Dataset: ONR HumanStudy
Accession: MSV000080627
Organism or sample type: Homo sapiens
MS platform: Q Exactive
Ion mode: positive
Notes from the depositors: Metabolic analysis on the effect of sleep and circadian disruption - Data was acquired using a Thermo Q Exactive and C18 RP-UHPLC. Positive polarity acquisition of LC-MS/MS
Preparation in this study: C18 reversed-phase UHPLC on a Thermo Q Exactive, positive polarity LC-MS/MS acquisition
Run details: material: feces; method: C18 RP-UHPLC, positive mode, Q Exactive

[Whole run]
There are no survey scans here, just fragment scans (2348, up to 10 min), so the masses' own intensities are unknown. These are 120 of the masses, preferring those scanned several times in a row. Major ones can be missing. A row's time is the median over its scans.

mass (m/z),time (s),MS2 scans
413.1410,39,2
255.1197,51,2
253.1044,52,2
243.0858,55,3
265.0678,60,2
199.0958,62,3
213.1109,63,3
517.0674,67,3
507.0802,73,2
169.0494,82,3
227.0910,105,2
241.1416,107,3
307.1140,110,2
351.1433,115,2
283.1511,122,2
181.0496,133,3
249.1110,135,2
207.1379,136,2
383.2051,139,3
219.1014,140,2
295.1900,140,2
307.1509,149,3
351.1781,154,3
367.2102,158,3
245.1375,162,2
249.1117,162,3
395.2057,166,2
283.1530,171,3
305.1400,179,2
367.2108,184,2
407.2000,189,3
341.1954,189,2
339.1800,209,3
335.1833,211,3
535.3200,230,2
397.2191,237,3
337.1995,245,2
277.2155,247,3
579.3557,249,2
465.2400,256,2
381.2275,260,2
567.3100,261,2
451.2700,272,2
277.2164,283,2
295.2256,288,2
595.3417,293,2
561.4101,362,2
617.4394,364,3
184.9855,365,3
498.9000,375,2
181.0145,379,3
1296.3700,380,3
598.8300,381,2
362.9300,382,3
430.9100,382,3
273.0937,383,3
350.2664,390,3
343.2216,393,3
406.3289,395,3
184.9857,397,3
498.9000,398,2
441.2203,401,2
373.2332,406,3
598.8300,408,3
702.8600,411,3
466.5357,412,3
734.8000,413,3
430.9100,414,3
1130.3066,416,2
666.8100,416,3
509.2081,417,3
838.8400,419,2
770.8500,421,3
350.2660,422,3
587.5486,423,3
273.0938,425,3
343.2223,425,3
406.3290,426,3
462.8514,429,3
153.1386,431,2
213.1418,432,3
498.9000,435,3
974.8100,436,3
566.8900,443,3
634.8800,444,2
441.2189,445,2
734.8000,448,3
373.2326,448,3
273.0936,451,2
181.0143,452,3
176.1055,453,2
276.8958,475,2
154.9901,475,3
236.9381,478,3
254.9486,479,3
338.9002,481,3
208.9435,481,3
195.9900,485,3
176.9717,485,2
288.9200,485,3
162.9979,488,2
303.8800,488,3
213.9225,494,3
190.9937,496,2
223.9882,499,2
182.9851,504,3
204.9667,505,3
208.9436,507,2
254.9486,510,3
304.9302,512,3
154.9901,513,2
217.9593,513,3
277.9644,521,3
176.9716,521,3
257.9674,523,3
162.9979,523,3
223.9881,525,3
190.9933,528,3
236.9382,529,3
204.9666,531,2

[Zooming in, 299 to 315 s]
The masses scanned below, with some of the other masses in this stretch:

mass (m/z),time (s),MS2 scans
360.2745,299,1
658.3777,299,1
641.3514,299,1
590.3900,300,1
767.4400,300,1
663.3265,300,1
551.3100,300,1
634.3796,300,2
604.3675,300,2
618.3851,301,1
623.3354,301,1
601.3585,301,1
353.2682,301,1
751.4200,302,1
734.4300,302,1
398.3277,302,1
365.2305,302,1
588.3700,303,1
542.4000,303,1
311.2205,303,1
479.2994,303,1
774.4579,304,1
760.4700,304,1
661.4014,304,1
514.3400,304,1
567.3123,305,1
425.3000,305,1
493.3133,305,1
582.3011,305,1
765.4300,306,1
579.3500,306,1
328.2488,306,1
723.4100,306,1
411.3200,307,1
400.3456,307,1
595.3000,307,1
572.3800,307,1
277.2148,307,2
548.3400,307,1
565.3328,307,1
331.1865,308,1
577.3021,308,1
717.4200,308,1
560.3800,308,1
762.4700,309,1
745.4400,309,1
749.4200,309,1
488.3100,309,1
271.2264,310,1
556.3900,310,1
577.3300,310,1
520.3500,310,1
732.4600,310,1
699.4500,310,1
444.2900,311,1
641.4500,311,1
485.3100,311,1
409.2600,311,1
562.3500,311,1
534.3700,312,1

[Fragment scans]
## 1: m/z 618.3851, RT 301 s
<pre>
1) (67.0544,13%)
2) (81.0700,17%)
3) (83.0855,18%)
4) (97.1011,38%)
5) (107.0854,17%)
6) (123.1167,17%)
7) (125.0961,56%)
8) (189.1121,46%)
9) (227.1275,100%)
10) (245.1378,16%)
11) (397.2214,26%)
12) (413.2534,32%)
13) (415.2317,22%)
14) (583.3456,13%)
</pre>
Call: Tentative composition C31H56NO11+.
Peaks: 583.3456: C31H51O10+ (loss of H2O + NH3) | 415.2317: C21H35O8+ | 413.2534: C22H37O7+ | 397.2214: C21H33O7+ | 245.1378: C12H21O5+ | 227.1275: C12H19O4+ | 189.1121: C9H17O4+ | 123.1167: C9H15+ | 107.0854: C8H11+ | 97.1011: C7H13+ | 83.0855: C6H11+ | 81.0700: C6H9+ | 67.0544: C5H7+

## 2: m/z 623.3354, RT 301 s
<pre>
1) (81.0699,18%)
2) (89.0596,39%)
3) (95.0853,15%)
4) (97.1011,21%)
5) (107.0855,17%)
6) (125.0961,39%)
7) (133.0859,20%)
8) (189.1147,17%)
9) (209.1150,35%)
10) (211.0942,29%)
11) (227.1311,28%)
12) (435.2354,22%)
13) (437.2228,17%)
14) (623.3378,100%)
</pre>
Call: Ion C31H52NaO11+, likely [M+Na]+ of C31H52O11; structure open. A better scan would help confirm this. Estimated probability 0.76.
Peaks: 623.3378: C31H52NaO11+ (precursor) | 133.0859: C6H13O3+ | 107.0855: C8H11+ | 97.1011: C7H13+ | 95.0853: C7H11+ | 89.0596: C4H9O2+ | 81.0699: C6H9+

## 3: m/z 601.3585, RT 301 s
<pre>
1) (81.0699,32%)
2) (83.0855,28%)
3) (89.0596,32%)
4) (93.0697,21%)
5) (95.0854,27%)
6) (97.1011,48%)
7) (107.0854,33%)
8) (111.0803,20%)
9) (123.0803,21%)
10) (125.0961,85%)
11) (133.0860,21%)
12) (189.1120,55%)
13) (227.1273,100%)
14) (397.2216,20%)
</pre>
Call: Ion formula C31H53O11+; adduct and structure open. Another ion of the same compound would help confirm this. Estimated probability 0.96.
Peaks: 397.2216: C21H33O7+ | 227.1273: C12H19O4+ | 189.1120: C9H17O4+ | 133.0860: C6H13O3+ | 111.0803: C7H11O+ | 107.0854: C8H11+ | 97.1011: C7H13+ | 95.0854: C7H11+ | 93.0697: C7H9+ | 89.0596: C4H9O2+ | 83.0855: C6H11+ | 81.0699: C6H9+

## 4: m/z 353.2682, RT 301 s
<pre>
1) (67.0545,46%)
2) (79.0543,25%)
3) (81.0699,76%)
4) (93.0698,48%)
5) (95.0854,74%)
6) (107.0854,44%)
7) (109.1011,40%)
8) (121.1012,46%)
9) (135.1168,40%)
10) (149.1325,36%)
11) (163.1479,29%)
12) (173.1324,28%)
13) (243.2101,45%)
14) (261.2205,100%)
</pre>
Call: Tentatively the lipid MG 18:3 (C21H36O4, [M+H]+). Estimated probability 0.57.
Peaks: 261.2205: C18H29O+ (loss of C3H8O3) | 243.2101: C18H27+ | 173.1324: C13H17+ | 163.1479: C12H19+ (loss of C9H18O4) | 149.1325: C11H17+ | 135.1168: C10H15+ | 109.1011: C8H13+ | 107.0854: C8H11+ | 95.0854: C7H11+ | 93.0698: C7H9+ | 81.0699: C6H9+ | 79.0543: C6H7+ | 67.0545: C5H7+

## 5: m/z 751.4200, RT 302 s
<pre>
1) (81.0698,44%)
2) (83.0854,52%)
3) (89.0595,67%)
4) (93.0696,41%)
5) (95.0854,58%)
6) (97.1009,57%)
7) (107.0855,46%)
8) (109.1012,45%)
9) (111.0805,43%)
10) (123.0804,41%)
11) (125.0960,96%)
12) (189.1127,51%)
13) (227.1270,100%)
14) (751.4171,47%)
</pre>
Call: Low-mass fragments fit 97.1009 C7H13+, 89.0595 C4H9O2+, 83.0854 C6H11+. Often a marker: 89.0595 (polyethylene glycol unit); isomers are possible.

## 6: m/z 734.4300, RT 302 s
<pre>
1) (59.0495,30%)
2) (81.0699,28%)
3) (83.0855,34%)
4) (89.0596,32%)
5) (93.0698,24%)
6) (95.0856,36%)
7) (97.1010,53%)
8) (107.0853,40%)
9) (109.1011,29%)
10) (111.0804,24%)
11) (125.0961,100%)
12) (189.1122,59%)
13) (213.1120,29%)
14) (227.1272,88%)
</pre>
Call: Low-mass fragments fit 97.1010 C7H13+, 89.0596 C4H9O2+, 83.0855 C6H11+, 59.0495 C3H7O+. Often a marker: 89.0596 (polyethylene glycol unit); isomers are possible. Formula candidates: C36H64NO14+, score 0.10.

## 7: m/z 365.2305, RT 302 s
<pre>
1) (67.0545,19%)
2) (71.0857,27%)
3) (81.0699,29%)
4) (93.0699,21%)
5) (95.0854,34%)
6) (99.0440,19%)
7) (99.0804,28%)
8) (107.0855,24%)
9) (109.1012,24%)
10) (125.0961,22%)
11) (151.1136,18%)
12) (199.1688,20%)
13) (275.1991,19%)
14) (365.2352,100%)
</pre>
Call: The ion is best explained as C21H33O5+.
Peaks: 365.2352: C21H33O5+ (precursor) | 275.1991: C18H27O2+ (loss of C3H6O3) | 199.1688: C12H23O2+ (loss of C9H10O3) | 109.1012: C8H13+ | 107.0855: C8H11+ | 99.0804: C6H11O+ | 99.0440: C5H7O2+ | 95.0854: C7H11+ | 93.0699: C7H9+ | 81.0699: C6H9+ | 71.0857: C5H11+ | 67.0545: C5H7+

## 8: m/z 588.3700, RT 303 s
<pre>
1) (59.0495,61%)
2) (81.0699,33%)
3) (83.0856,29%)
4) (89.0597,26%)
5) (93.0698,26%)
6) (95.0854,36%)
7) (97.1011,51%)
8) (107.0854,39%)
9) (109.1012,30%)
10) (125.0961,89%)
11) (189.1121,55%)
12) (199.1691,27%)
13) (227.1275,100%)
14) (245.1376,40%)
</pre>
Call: Ion C30H54NO10+, likely [M+NH4]+ of C30H50O10; structure open. A better scan would help confirm this. Estimated probability 0.80.
Peaks: 245.1376: C12H21O5+ | 227.1275: C12H19O4+ | 199.1691: C12H23O2+ | 189.1121: C9H17O4+ | 109.1012: C8H13+ | 107.0854: C8H11+ | 97.1011: C7H13+ | 95.0854: C7H11+ | 93.0698: C7H9+ | 89.0597: C4H9O2+ | 83.0856: C6H11+ | 81.0699: C6H9+ | 59.0495: C3H7O+

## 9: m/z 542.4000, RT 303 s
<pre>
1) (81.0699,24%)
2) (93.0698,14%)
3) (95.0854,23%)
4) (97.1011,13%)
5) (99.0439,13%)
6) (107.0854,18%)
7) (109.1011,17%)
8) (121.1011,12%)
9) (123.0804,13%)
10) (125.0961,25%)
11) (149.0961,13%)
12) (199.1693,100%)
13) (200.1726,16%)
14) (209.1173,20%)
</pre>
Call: Tentative composition C30H56NO7+. A better scan would help confirm this. Estimated probability 0.56.
Ranked candidates for C30H52O7 [M+NH4]+: Pseudodehydrothyrsiferol, C=C(CCC(O)C1(C)CCC(C(C)(C)O)O1)C1CCC2OC(C3(C)CCC(C(C)(C)O)O3)CCC2(C)O1 (0.16) | CC(CO)C1CCC(C)(C2CCC(C)(C3CCC(C4(C)CCC(C5(C)CCC(C(C)(C)O)O5)O4)O3)O2)O1 (0.03) | something else (0.81)
Peaks: 209.1173: C12H17O3+ | 199.1693: C12H23O2+ | 149.0961: C10H13O+ | 109.1011: C8H13+ | 107.0854: C8H11+ | 99.0439: C5H7O2+ | 97.1011: C7H13+ | 95.0854: C7H11+ | 93.0698: C7H9+ | 81.0699: C6H9+

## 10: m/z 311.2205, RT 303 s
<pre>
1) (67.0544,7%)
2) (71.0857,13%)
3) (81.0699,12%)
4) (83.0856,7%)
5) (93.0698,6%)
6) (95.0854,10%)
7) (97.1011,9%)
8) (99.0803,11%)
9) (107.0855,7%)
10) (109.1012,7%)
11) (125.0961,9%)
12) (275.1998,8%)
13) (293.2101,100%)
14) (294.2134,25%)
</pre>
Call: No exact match. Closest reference: 8-hydroxy-8-(3-octyloxiran-2-yl)octanoic acid, CCCCCCCCC1OC1C(O)CCCCCCC(=O)O ([M+H-H2O]+ 297.2424), shifted by +13.9793 (+O -H2). 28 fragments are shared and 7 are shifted. Ion formula C18H31O4+. The scaffold is a hypothesis.
Peaks: 293.2101: C18H29O3+ (loss of H2O) | 275.1998: C18H27O2+ (loss of 2 H2O) | 109.1012: C8H13+ | 107.0855: C8H11+ | 99.0803: C6H11O+ | 97.1011: C7H13+ | 95.0854: C7H11+ | 93.0698: C7H9+ | 83.0856: C6H11+ | 81.0699: C6H9+ | 71.0857: C5H11+ | 67.0544: C5H7+

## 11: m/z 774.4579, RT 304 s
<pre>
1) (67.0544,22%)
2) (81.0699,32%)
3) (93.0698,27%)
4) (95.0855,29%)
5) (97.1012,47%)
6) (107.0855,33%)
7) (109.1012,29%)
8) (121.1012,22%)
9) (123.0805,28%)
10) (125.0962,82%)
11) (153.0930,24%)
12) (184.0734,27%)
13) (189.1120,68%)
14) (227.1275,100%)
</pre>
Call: Low-mass fragments fit 97.1012 C7H13+, 67.0544 C5H7+.

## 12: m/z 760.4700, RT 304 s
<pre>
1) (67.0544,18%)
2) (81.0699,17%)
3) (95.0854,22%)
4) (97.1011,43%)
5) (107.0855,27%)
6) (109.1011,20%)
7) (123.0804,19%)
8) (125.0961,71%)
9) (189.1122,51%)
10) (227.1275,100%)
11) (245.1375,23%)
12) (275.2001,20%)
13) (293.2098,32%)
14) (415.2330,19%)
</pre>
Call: Low-mass fragments fit 97.1011 C7H13+, 67.0544 C5H7+.

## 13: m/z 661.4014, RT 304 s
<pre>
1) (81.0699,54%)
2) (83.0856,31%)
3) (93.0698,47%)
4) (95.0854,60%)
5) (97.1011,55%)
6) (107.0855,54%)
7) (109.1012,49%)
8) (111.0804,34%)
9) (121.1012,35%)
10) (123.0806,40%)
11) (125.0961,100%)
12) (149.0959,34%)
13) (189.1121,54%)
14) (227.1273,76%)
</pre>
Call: Tentative composition C29H62N2O12P+. Another ion of the same compound would help confirm this. Estimated probability 0.55.
Peaks: 227.1273: C12H19O4+ | 189.1121: C9H17O4+ | 149.0959: C10H13O+ | 111.0804: C7H11O+ | 109.1012: C8H13+ | 107.0855: C8H11+ | 97.1011: C7H13+ | 95.0854: C7H11+ | 93.0698: C7H9+ | 83.0856: C6H11+ | 81.0699: C6H9+

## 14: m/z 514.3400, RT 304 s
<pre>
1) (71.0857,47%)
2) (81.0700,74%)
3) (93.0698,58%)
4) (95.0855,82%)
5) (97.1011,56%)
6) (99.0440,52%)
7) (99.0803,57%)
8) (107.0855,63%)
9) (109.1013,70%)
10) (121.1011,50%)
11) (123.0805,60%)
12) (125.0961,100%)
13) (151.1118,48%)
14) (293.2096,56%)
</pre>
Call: Tentative composition C27H48NO8+. Estimated probability 0.81.
Peaks: 293.2096: C18H29O3+ | 151.1118: C10H15O+ | 109.1013: C8H13+ | 107.0855: C8H11+ | 99.0803: C6H11O+ | 99.0440: C5H7O2+ | 97.1011: C7H13+ | 95.0855: C7H11+ | 93.0698: C7H9+ | 81.0700: C6H9+ | 71.0857: C5H11+

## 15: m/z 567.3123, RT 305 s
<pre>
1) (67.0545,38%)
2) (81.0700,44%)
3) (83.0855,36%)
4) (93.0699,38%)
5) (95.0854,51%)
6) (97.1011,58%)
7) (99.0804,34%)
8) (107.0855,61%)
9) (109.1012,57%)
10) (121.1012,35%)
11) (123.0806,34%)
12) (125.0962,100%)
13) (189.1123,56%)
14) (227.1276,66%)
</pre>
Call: Tentative composition C28H48NaO10+.
Peaks: 189.1123: C9H17O4+ | 109.1012: C8H13+ | 107.0855: C8H11+ | 99.0804: C6H11O+ | 97.1011: C7H13+ | 95.0854: C7H11+ | 93.0699: C7H9+ | 83.0855: C6H11+ | 81.0700: C6H9+ | 67.0545: C5H7+

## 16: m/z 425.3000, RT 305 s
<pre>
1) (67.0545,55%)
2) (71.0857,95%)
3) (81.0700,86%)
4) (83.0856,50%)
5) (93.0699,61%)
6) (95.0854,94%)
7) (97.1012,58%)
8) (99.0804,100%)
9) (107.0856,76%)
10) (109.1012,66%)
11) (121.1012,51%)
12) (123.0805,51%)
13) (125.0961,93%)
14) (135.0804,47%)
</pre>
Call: Ion C21H46O6P+, likely [M+H]+ of C21H45O6P; structure open. A better scan would help confirm this. Estimated probability 0.72.
Ranked candidates for C21H45O6P [M+H]+: CCCCCCCCCCCCCCCCOCC(O)COP(=O)(O)OCC (in silico) (0.11) | something else (0.89)
Peaks: 109.1012: C8H13+ | 107.0856: C8H11+ | 99.0804: C6H11O+ | 97.1012: C7H13+ | 95.0854: C7H11+ | 93.0699: C7H9+ | 83.0856: C6H11+ | 81.0700: C6H9+ | 71.0857: C5H11+ | 67.0545: C5H7+

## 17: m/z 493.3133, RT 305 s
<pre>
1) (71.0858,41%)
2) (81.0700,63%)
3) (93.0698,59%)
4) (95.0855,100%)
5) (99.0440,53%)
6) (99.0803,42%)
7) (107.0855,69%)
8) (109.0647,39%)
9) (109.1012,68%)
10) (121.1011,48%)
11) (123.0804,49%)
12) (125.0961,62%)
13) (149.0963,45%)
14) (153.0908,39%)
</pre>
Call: Tentative composition C26H46NaO7+. Another ion of the same compound would help confirm this. Estimated probability 0.63.
Peaks: 153.0908: C9H13O2+ | 149.0963: C10H13O+ | 109.1012: C8H13+ | 109.0647: C7H9O+ | 107.0855: C8H11+ | 99.0803: C6H11O+ | 99.0440: C5H7O2+ | 95.0855: C7H11+ | 93.0698: C7H9+ | 81.0700: C6H9+ | 71.0858: C5H11+

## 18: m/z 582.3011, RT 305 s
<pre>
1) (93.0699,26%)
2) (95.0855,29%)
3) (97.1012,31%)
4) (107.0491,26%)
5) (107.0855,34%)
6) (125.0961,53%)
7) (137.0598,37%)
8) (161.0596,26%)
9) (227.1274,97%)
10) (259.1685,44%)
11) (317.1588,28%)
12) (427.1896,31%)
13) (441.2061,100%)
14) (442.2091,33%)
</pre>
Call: Low-mass fragments fit 97.1012 C7H13+.

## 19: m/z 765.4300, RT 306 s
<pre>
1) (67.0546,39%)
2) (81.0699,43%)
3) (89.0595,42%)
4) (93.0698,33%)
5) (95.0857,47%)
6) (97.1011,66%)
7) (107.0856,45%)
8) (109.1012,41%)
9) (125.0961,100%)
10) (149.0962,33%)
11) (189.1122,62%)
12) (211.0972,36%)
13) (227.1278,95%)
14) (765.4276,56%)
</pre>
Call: Low-mass fragments fit 97.1011 C7H13+, 95.0857 C7H11+, 89.0595 C4H9O2+, 67.0546 C5H7+. Often a marker: 89.0595 (polyethylene glycol unit); isomers are possible.

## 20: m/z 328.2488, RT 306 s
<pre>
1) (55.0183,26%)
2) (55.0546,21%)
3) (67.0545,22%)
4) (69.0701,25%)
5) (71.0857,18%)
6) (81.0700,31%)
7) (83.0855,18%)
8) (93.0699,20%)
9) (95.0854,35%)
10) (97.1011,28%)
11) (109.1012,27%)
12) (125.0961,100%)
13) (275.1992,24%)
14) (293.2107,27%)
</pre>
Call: Ion C18H34NO4+, likely [M+NH4]+ of C18H30O4; structure open. Estimated probability 0.95.
Peaks: 293.2107: C18H29O3+ (loss of H2O + NH3) | 275.1992: C18H27O2+ (loss of 2 H2O + NH3) | 109.1012: C8H13+ | 97.1011: C7H13+ | 95.0854: C7H11+ | 93.0699: C7H9+ | 83.0855: C6H11+ | 81.0700: C6H9+ | 71.0857: C5H11+ | 69.0701: C5H9+ | 67.0545: C5H7+ | 55.0546: C4H7+ | 55.0183: C3H3O+

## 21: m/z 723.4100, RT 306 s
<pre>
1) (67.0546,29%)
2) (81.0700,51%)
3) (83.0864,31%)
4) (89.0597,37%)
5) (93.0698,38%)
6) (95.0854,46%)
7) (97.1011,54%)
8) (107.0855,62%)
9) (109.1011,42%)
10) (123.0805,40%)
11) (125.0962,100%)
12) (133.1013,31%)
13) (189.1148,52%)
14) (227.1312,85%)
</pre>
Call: Low-mass fragments fit 133.1013 C10H13+, 97.1011 C7H13+, 89.0597 C4H9O2+, 83.0864 C6H11+, 67.0546 C5H7+. Often a marker: 89.0597 (polyethylene glycol unit); isomers are possible.

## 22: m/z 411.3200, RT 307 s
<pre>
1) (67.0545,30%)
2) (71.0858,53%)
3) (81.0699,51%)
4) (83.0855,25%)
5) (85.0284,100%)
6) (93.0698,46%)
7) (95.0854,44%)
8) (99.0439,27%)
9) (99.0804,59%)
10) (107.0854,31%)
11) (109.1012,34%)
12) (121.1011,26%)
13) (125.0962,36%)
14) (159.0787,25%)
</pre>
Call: Low-mass fragments fit 83.0855 C6H11+, 71.0858 C5H11+, 67.0545 C5H7+. Formula candidates: C23H43N2O4+, score 0.18.

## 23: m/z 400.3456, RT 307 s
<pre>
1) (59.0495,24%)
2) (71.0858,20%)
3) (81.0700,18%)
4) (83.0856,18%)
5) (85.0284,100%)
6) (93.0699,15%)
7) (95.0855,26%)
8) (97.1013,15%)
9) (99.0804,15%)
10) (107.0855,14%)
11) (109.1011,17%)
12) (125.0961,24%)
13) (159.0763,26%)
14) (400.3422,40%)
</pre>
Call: Tentative composition C23H46NO4+. Estimated probability 0.88. Class: Fatty Acyls. A better scan would help confirm this.
Peaks: 400.3422: C23H46NO4+ (precursor) | 109.1011: C8H13+ | 107.0855: C8H11+ | 99.0804: C6H11O+ | 97.1013: C7H13+ | 95.0855: C7H11+ | 93.0699: C7H9+ | 85.0284: C4H5O2+ | 83.0856: C6H11+ | 81.0700: C6H9+ | 71.0858: C5H11+ | 59.0495: C3H7O+

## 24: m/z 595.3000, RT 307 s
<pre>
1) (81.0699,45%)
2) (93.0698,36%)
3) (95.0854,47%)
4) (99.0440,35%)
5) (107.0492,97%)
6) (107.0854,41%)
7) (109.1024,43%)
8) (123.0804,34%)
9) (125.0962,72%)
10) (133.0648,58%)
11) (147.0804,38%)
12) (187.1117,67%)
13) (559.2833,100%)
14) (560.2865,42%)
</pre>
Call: Precursor loses 2 H2O to 559.2833. Low-mass fragments fit 109.1024 C8H13+.

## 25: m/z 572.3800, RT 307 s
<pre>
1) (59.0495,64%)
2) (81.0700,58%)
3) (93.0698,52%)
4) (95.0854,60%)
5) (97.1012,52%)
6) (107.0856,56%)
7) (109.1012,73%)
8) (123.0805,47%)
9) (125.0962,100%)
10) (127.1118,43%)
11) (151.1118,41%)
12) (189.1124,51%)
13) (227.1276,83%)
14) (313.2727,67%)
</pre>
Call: Low-mass fragments fit 97.1012 C7H13+, 59.0495 C3H7O+. Formula candidates: C30H54NO9+, score 0.19.

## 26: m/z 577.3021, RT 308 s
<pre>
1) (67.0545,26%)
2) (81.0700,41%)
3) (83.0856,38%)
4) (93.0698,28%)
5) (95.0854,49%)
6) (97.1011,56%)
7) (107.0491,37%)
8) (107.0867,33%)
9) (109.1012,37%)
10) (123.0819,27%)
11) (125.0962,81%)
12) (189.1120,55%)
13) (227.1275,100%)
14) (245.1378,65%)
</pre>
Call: Low-mass fragments fit 107.0867 C8H11+, 97.1011 C7H13+, 83.0856 C6H11+, 81.0700 C6H9+, 67.0545 C5H7+. Formula candidates: C31H45O10+, score 0.17; C28H49O10S+, score 0.11.

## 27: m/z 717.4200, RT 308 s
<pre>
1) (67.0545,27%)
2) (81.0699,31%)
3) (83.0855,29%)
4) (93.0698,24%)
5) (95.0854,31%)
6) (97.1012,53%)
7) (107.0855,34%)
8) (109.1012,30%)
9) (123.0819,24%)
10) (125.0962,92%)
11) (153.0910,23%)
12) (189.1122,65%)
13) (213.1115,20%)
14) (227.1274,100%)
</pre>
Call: Low-mass fragments fit 97.1012 C7H13+, 83.0855 C6H11+, 67.0545 C5H7+. Formula candidates: C40H61O11+, score 0.10.

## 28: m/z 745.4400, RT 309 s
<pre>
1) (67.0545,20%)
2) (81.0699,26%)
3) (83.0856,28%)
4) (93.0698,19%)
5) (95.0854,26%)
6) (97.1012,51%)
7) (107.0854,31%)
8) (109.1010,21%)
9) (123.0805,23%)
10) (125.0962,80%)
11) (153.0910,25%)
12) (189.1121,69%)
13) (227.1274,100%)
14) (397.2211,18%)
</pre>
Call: Ion C38H65O14+, likely [M+H]+ of C38H64O14; structure open. Estimated probability 0.95.
Peaks: 397.2211: C21H33O7+ | 227.1274: C12H19O4+ | 189.1121: C9H17O4+ | 153.0910: C9H13O2+ | 109.1010: C8H13+ | 107.0854: C8H11+ | 97.1012: C7H13+ | 95.0854: C7H11+ | 93.0698: C7H9+ | 83.0856: C6H11+ | 81.0699: C6H9+ | 67.0545: C5H7+

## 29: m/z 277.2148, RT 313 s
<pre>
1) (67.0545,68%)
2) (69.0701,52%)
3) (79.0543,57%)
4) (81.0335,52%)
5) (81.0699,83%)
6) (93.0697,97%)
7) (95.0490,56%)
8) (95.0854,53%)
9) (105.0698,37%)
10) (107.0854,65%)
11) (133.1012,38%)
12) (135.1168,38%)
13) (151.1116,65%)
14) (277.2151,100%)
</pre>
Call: Ion formula C18H29O2+; adduct and structure open. Estimated probability 1.00.
Peaks: 277.2151: C18H29O2+ (precursor) | 151.1116: C10H15O+ (loss of C8H14O) | 135.1168: C10H15+ (loss of C8H14O2) | 133.1012: C10H13+ (loss of C8H16O2) | 107.0854: C8H11+ (loss of C10H18O2) | 105.0698: C8H9+ (loss of C10H20O2) | 95.0854: C7H11+ (loss of C11H18O2) | 95.0490: C6H7O+ (loss of C12H22O) | 93.0697: C7H9+ (loss of C11H20O2) | 81.0699: C6H9+ (loss of C12H20O2) | 81.0335: C5H5O+ (loss of C13H24O) | 79.0543: C6H7+ (loss of C12H22O2) | 69.0701: C5H9+ | 67.0545: C5H7+

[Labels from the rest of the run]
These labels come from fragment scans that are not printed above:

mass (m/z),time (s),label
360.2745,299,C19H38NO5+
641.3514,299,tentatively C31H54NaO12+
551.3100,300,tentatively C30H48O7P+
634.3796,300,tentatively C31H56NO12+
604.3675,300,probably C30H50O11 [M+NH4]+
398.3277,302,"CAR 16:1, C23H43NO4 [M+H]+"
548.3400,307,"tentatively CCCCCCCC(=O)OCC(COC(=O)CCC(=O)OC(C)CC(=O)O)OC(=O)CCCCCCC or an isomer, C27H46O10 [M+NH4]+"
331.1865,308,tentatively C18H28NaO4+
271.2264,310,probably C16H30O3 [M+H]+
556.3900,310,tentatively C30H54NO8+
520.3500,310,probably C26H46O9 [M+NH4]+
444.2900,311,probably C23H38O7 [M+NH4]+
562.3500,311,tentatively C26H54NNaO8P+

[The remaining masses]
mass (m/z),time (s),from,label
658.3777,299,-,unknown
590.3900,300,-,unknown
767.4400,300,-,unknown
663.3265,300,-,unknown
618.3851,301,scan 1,tentatively C31H56NO11+
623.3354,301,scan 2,probably C31H52O11 [M+Na]+
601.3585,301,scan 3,probably C31H53O11+
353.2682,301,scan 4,"tentatively MG 18:3, C21H36O4 [M+H]+"
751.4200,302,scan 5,unknown
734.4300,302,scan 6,unknown
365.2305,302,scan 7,C21H33O5+
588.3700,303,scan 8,probably C30H50O10 [M+NH4]+
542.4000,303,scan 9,tentatively C30H56NO7+
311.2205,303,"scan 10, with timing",probably [M+H]+ of the molecule that gives 328.2488 (C18H30O4)
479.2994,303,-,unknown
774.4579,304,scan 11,unknown
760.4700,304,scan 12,unknown
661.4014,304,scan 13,tentatively C29H62N2O12P+
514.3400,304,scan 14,tentatively C27H48NO8+
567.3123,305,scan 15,tentatively C28H48NaO10+
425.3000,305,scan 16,probably C21H45O6P [M+H]+
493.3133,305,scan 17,tentatively C26H46NaO7+
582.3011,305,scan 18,unknown
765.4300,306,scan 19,unknown
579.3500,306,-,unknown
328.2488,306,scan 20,probably C18H30O4 [M+NH4]+
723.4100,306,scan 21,unknown
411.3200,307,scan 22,unknown
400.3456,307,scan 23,tentatively C23H46NO4+
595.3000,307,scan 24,unknown
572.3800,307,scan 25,unknown
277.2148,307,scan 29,C18H29O2+
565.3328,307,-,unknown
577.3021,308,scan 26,unknown
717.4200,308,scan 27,unknown
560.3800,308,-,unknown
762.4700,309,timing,probably [M+NH4]+ of the molecule that gives 745.4400 (C38H64O14)
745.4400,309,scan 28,probably C38H64O14 [M+H]+
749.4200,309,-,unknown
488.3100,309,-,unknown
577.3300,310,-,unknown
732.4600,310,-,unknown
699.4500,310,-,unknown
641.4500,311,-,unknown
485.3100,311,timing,probably [M+H-H2O]+ of the molecule that gives 520.3500 (C26H46O9)
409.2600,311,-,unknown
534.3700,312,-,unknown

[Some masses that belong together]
- At 306 s, 2 masses probably come from one molecule, C18H30O4: 328.2488 [M+NH4]+ and 311.2205 [M+H]+.
- At 309 s, 2 masses probably come from one molecule, C38H64O14: 745.4400 [M+H]+ and 762.4700 [M+NH4]+.
- At 310 s, 2 masses probably come from one molecule, C26H46O9: 520.3500 [M+NH4]+ and 485.3100 [M+H-H2O]+.